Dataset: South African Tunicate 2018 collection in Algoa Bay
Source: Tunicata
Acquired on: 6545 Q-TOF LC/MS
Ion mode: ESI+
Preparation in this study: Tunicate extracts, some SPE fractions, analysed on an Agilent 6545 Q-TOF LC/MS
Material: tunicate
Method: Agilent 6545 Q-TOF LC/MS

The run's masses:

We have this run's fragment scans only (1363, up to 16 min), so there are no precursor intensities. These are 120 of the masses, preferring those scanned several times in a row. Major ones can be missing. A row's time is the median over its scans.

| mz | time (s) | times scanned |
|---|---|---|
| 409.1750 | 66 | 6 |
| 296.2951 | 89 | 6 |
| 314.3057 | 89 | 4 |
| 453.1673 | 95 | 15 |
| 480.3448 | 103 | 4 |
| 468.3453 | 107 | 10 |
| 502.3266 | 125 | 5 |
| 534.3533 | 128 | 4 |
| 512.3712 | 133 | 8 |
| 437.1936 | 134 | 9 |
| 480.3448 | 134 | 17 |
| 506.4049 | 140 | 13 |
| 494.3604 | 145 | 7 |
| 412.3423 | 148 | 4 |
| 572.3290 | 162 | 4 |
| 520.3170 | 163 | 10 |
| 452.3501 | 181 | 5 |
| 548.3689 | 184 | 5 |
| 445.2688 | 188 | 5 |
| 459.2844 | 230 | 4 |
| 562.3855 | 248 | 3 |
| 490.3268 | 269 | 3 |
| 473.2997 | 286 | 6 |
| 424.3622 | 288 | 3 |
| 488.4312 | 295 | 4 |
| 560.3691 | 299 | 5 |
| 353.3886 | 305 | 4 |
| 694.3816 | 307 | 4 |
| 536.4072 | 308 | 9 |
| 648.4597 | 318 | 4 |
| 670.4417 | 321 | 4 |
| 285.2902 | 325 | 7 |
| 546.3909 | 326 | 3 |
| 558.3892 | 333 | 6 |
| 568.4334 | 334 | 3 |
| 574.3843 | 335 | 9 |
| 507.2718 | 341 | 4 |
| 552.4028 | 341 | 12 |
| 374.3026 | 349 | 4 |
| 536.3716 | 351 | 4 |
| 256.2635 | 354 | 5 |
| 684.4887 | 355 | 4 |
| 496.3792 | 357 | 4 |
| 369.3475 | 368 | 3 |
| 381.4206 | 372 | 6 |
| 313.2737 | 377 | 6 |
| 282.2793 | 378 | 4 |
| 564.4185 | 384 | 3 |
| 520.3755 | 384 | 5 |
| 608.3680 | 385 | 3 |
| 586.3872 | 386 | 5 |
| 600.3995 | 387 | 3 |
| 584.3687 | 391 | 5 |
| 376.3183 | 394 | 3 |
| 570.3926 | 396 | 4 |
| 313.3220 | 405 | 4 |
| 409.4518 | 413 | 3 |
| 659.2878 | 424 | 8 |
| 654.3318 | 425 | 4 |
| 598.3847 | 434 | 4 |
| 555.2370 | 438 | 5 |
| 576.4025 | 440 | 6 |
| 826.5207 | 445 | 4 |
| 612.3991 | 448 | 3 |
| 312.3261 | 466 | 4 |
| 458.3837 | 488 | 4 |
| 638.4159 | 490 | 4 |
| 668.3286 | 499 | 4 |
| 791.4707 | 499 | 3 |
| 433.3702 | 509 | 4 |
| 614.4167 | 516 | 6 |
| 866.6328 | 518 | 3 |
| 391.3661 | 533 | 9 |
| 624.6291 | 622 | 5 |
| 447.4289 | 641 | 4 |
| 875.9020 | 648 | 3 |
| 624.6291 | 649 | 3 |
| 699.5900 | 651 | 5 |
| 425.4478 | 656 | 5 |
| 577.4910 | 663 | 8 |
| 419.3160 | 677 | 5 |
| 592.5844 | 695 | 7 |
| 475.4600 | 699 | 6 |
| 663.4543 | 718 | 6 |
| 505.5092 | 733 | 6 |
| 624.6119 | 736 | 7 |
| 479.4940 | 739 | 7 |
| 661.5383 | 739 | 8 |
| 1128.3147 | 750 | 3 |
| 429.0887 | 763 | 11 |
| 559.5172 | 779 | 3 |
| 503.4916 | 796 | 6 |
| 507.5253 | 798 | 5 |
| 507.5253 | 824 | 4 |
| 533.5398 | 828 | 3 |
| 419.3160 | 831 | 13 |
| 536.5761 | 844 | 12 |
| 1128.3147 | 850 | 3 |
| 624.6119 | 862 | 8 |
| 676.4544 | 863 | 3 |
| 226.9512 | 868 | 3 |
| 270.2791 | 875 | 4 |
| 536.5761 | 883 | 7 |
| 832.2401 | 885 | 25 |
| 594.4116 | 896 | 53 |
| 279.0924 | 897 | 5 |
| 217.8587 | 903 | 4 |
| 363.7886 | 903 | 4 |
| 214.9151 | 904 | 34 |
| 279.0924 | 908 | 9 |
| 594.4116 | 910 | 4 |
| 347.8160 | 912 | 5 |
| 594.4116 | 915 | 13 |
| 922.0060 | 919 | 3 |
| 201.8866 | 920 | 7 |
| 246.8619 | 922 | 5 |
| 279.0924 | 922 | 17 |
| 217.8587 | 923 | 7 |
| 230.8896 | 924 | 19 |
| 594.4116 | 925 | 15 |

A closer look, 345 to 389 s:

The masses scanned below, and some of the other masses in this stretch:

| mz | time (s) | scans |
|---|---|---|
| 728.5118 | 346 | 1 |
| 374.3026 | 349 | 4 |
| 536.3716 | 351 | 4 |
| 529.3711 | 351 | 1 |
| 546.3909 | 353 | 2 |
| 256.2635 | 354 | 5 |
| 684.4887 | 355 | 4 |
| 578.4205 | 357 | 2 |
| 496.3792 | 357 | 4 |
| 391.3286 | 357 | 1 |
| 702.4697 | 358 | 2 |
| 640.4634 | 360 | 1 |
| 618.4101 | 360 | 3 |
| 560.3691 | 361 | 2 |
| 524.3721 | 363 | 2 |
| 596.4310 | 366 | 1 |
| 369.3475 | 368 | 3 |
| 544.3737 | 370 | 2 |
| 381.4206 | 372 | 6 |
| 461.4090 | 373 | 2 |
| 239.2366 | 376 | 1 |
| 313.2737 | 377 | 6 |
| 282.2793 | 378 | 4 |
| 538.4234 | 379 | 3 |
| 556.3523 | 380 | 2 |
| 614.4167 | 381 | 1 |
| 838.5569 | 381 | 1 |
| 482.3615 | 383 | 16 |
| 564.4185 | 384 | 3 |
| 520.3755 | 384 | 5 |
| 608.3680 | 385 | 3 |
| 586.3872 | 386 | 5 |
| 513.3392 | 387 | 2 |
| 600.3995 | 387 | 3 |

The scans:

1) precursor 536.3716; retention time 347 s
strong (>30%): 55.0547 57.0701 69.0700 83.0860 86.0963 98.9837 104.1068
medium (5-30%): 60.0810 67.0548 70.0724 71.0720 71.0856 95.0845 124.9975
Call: Composition C27H55NO7P+; not identified further. Class: Glycerophospholipids.
Chance of each structure for C27H54NO7P [M+H]+: CCCCCCC1CC1CCCCCCCCCC(=O)OCC(O)COP(=O)([O-])OCC[N+](C)(C)C (13%); not listed (87%)

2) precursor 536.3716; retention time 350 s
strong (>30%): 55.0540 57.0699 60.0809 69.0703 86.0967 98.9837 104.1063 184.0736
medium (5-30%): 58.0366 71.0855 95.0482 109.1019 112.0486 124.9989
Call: Fragments are those of a lysophosphatidylcholine. Mass fits LPC 19:1, C27H54NO7P, as [M+H]+.

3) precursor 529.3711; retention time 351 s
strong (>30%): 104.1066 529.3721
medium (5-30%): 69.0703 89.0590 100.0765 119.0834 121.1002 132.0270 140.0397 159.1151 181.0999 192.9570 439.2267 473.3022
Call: By mass alone: 121.1002 C9H13+, 104.1066 C5H14NO+, 89.0590 C4H9O2+, 69.0703 C5H9+. Formula: undetermined. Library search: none.

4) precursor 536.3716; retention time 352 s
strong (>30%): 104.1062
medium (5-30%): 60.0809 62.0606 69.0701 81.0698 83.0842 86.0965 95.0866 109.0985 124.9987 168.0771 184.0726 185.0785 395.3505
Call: Fragments: 184.0726 C5H15NO4P+, 104.1062 C5H14NO+. Composition C27H55NO7P+; not identified further.

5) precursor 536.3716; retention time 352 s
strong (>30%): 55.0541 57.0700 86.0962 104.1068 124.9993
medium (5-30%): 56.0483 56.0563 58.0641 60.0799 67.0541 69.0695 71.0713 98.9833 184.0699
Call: Assigned product ions: 104.1068 C5H14NO+, 86.0962 C5H12N+. [M+H]+ of LPC 19:1, C27H54NO7P.

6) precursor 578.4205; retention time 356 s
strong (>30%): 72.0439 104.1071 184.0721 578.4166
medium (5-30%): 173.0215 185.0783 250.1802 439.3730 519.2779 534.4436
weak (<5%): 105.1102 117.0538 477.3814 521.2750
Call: Level 3: LPC 22:1 | C30H60NO7P | [M+H]+. The chain is known only by its carbons and double bonds.

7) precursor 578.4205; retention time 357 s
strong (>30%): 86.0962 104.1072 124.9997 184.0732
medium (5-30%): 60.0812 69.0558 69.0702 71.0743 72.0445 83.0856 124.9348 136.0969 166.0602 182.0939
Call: Fragments are those of a lysophosphatidylcholine. Mass fits LPC 22:1, C30H60NO7P, as [M+H]+. The chain is known only by its carbons and double bonds.

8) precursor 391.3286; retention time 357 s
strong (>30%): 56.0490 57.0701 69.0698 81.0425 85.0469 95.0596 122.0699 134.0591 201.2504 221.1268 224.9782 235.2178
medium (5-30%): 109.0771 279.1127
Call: By mass alone: 95.0596 C5H7N2+, 69.0698 C5H9+, 57.0701 C4H9+, 56.0490 C3H6N+. Formula: undetermined. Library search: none.

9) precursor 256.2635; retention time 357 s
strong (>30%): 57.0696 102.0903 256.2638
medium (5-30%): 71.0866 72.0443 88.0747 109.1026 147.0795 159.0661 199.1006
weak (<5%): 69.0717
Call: Fragments: 102.0903 C5H12NO+, 88.0747 C4H10NO+, 72.0443 C3H6NO+, 57.0696 C4H9+. Likely formula C16H33NO ([M+H]+, ion C16H34NO+).

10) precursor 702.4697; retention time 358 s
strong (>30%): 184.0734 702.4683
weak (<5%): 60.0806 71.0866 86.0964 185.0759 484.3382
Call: Ion formula probably C37H69NO9P+.

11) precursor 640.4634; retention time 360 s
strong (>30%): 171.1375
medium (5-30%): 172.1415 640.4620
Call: Likely formula C32H62O11 ([M+NH4]+, ion C32H66NO11+).
Chance of each structure for C32H62O11 [M+NH4]+: CCCCCCCC(=O)OCCOCCOCCOCCOCCOCCOCCOCCOC(=O)CCCCCCC (49%); CCCCCCCC(=O)OCCOCCOCCOCCOCCOCCOCCOCCOC(=O)C(CC)CCCC (5%); not listed (46%)

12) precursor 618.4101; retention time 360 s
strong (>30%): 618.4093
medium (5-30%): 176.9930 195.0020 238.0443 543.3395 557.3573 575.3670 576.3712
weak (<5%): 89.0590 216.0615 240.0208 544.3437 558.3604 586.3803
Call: Mass differences fit CH4O to 586.3803. Fragment formulas: 575.3670 C28H57NaO8P+, 557.3573 C28H55NaO7P+, 238.0443 C5H14NNaO6P+, 195.0020 C3H9NaO6P+. Ion formula probably C30H62NNaO8P+.

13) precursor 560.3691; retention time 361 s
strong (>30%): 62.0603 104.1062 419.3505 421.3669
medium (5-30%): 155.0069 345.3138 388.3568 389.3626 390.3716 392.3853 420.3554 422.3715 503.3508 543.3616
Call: Assigned ions: 421.3669 C27H49O3+, 419.3505 C27H47O3+, 388.3568 C26H46NO+, 62.0603 C2H8NO+. Fragments are those of a lysophosphatidylethanolamine. Mass fits LPE 24:3, C29H54NO7P, as [M+H]+.

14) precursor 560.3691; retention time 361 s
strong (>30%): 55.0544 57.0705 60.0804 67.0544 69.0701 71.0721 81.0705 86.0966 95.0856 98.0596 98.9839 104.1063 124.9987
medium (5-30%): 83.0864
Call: By mass alone: 104.1063 C5H14NO+, 86.0966 C5H12N+, 81.0705 C6H9+, 69.0701 C5H9+, 55.0544 C4H7+. Ranked ion formulas (unconfirmed): C27H56NNaO7P+, score 0.19. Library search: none.

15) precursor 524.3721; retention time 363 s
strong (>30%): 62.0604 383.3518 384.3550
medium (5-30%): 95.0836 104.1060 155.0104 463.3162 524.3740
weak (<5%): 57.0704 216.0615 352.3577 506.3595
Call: Fragment formulas: 383.3518 C24H47O3+, 155.0104 C3H8O5P+, 62.0604 C2H8NO+. LPE 21:0, C26H54NO7P, [M+H]+; lysophosphatidylethanolamine by its class-specific fragments.

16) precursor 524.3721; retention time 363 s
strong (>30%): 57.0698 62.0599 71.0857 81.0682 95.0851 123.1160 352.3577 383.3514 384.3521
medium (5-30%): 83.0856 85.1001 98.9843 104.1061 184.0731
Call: Composition C26H55NO7P+; not identified further.

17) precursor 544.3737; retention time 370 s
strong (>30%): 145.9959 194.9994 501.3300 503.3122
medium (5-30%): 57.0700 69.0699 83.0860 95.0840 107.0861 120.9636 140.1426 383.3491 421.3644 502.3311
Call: Tentatively the lipid LPE O-22:1 (C27H56NO6P, [M+Na]+).

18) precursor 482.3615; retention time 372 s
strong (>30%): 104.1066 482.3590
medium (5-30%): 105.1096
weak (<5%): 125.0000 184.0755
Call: Characteristic ions: 104.1066 choline. LPC O-16:0, C24H52NO6P, [M+H]+ (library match).

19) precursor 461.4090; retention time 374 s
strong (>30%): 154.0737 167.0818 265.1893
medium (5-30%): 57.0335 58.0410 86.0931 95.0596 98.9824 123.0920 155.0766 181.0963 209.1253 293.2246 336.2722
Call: By mass alone: 123.0920 C7H11N2+, 95.0596 C5H7N2+, 57.0335 C3H5O+. Ranked ion formulas (unconfirmed): C29H53N2O2+, score 0.16. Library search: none.

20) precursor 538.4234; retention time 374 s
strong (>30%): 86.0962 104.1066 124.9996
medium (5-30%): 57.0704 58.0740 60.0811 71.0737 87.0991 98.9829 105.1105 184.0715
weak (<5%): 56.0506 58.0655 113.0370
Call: Assigned product ions: 124.9996 C2H6O4P+, 104.1066 C5H14NO+, 86.0962 C5H12N+. Composition C28H61NO6P+; not identified further.

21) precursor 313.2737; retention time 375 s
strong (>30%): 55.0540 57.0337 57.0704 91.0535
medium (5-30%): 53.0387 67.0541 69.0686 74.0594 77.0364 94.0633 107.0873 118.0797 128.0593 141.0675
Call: Peaks explained: 57.0704 C4H9+, 57.0337 C3H5O+, 55.0540 C4H7+. Composition C19H37O3+; not identified further.
Chance of each structure for C19H36O3 [M+H]+: Glycidyl Palmitate, CCCCCCCCCCCCCCCC(=O)OCC1CO1 (9%); not listed (91%)

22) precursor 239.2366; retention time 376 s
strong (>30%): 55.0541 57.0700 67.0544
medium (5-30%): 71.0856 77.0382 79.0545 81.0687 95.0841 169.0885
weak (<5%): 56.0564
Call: Composition C16H31O+; not identified further.

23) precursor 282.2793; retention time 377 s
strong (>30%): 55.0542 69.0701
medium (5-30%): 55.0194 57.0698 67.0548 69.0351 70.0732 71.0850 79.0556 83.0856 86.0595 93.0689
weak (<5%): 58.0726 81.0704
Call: Assigned ions: 69.0701 C5H9+, 67.0548 C5H7+, 57.0698 C4H9+, 55.0542 C4H7+. Likely formula C18H35NO ([M+H]+, ion C18H36NO+).

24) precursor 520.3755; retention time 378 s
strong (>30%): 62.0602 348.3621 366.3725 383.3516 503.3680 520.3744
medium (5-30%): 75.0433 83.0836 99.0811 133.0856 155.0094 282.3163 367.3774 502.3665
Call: By mass alone: 99.0811 C6H11O+, 75.0433 C3H7O2+, 62.0602 C2H8NO+. Ranked ion formulas (unconfirmed): C27H55NO6P+, score 0.89. Top candidate: [M+H]+ of C27H54NO6P. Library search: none.

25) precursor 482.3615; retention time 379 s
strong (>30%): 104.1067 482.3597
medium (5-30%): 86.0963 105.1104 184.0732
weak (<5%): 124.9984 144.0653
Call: Marker ions: 184.0732 phosphocholine head group, 104.1067 choline. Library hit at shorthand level: LPC O-16:0 | C24H52NO6P | [M+H]+. The spectrum gives chain length, not branching or attachment site.

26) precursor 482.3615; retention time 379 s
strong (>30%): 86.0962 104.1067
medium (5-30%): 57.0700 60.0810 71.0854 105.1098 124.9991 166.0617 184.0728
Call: Peaks explained: 124.9991 C2H6O4P+, 104.1067 C5H14NO+, 86.0962 C5H12N+. Lipid LPC O-16:0 (C24H52NO6P, [M+H]+), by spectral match.

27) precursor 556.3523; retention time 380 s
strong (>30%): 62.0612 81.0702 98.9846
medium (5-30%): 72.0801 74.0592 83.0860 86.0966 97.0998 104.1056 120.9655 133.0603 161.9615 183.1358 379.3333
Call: By mass alone: 86.0966 C5H12N+, 83.0860 C6H11+, 81.0702 C6H9+, 74.0592 C3H8NO+, 72.0801 C4H10N+. Formula: undetermined. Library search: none.

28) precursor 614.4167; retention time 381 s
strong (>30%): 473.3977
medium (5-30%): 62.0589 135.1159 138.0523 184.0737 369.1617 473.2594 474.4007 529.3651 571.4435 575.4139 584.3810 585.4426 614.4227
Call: Mass differences fit C2H8NO4P to 473.3977. Fragment formulas: 529.3651 C29H54O6P+, 473.3977 C31H53O3+, 62.0589 C2H8NO+. Ion formula probably C33H61NO7P+.

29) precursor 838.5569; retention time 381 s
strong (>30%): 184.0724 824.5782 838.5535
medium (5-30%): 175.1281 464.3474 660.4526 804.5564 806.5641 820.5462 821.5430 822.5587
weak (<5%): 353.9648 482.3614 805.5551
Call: Peaks explained: 820.5462 C46H79NO9P+, 464.3474 C24H51NO5P+, 184.0724 C5H15NO4P+. Likely formula C46H80NO10P ([M+H]+, ion C46H81NO10P+).

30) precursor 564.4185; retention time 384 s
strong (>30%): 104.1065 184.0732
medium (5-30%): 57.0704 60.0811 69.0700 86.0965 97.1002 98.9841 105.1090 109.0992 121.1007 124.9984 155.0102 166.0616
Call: By mass alone: 104.1065 C5H14NO+, 86.0965 C5H12N+, 69.0700 C5H9+, 60.0811 C3H10N+, 57.0704 C4H9+. Formula: undetermined. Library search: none.

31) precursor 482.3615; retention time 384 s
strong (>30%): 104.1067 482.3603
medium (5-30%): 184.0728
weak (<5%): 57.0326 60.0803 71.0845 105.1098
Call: [M+H]+ of LPC O-16:0, C24H52NO6P; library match, given at the level the spectrum supports.

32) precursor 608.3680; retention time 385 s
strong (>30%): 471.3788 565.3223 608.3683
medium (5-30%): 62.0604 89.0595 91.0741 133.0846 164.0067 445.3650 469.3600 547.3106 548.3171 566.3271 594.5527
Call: Tentatively the lipid LPE 26:4 (C31H56NO7P, [M+Na]+). Another ion of the same compound would help confirm this.

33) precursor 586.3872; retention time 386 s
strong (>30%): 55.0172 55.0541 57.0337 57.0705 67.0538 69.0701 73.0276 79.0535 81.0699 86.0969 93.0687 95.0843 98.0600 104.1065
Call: Appears at about the same time as scan 32, and the two masses fit one molecule, C31H56NO7P, as [M+Na]+ there and [M+H]+ here. Tentatively the lipid LPE 26:4 (C31H56NO7P, [M+H]+). This scan alone may not settle the call.

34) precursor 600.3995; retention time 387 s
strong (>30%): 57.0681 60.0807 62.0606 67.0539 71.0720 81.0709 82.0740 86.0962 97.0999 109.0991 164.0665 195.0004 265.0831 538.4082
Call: By mass alone: 97.0999 C7H13+, 86.0962 C5H12N+, 67.0539 C5H7+, 62.0606 C2H8NO+, 60.0807 C3H10N+. Formula: undetermined. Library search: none.

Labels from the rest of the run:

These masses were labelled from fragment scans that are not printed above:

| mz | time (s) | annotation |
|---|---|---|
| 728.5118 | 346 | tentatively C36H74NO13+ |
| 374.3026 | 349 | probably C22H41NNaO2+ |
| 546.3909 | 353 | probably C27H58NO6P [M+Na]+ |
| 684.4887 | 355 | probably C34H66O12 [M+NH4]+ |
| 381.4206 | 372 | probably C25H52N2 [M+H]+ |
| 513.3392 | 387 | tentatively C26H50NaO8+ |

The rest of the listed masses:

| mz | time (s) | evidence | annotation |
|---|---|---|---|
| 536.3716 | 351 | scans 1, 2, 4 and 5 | LPC 19:1, C27H54NO7P [M+H]+ |
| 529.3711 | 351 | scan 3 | unassigned |
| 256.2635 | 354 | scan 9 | probably C16H33NO [M+H]+ |
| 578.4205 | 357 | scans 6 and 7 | LPC 22:1, C30H60NO7P [M+H]+ |
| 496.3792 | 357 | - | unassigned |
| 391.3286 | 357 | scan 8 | unassigned |
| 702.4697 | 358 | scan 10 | tentatively C37H69NO9P+ |
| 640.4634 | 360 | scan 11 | probably C32H62O11 [M+NH4]+ |
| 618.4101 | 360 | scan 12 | tentatively C30H62NNaO8P+ |
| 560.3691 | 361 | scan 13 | LPE 24:3, C29H54NO7P [M+H]+ |
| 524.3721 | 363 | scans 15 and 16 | LPE 21:0, C26H54NO7P [M+H]+ |
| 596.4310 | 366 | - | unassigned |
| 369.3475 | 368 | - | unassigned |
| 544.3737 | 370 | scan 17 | tentatively LPE O-22:1, C27H56NO6P [M+Na]+ |
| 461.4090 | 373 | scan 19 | unassigned |
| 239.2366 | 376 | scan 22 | C16H31O+ |
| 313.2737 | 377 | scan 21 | C19H37O3+ |
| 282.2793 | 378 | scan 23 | probably C18H35NO [M+H]+ |
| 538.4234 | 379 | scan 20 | C28H61NO6P+ |
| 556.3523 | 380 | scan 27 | unassigned |
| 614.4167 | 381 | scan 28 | tentatively C33H61NO7P+ |
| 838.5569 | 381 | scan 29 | probably C46H80NO10P [M+H]+ |
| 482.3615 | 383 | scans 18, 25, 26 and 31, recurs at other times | putatively LPC O-16:0, C24H52NO6P [M+H]+ (perhaps background, or a peak's tail) |
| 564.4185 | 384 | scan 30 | unassigned |
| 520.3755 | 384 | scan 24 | unassigned |
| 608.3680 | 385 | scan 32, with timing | probably [M+Na]+ of the molecule that gives 586.3872 (tentatively LPE 26:4) |
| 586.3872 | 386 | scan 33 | tentatively LPE 26:4, C31H56NO7P [M+H]+ |
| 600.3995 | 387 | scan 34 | unassigned |

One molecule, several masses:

- At 386 s, 2 masses probably come from one molecule, tentatively LPE 26:4 (C31H56NO7P): 586.3872 [M+H]+ and 608.3680 [M+Na]+.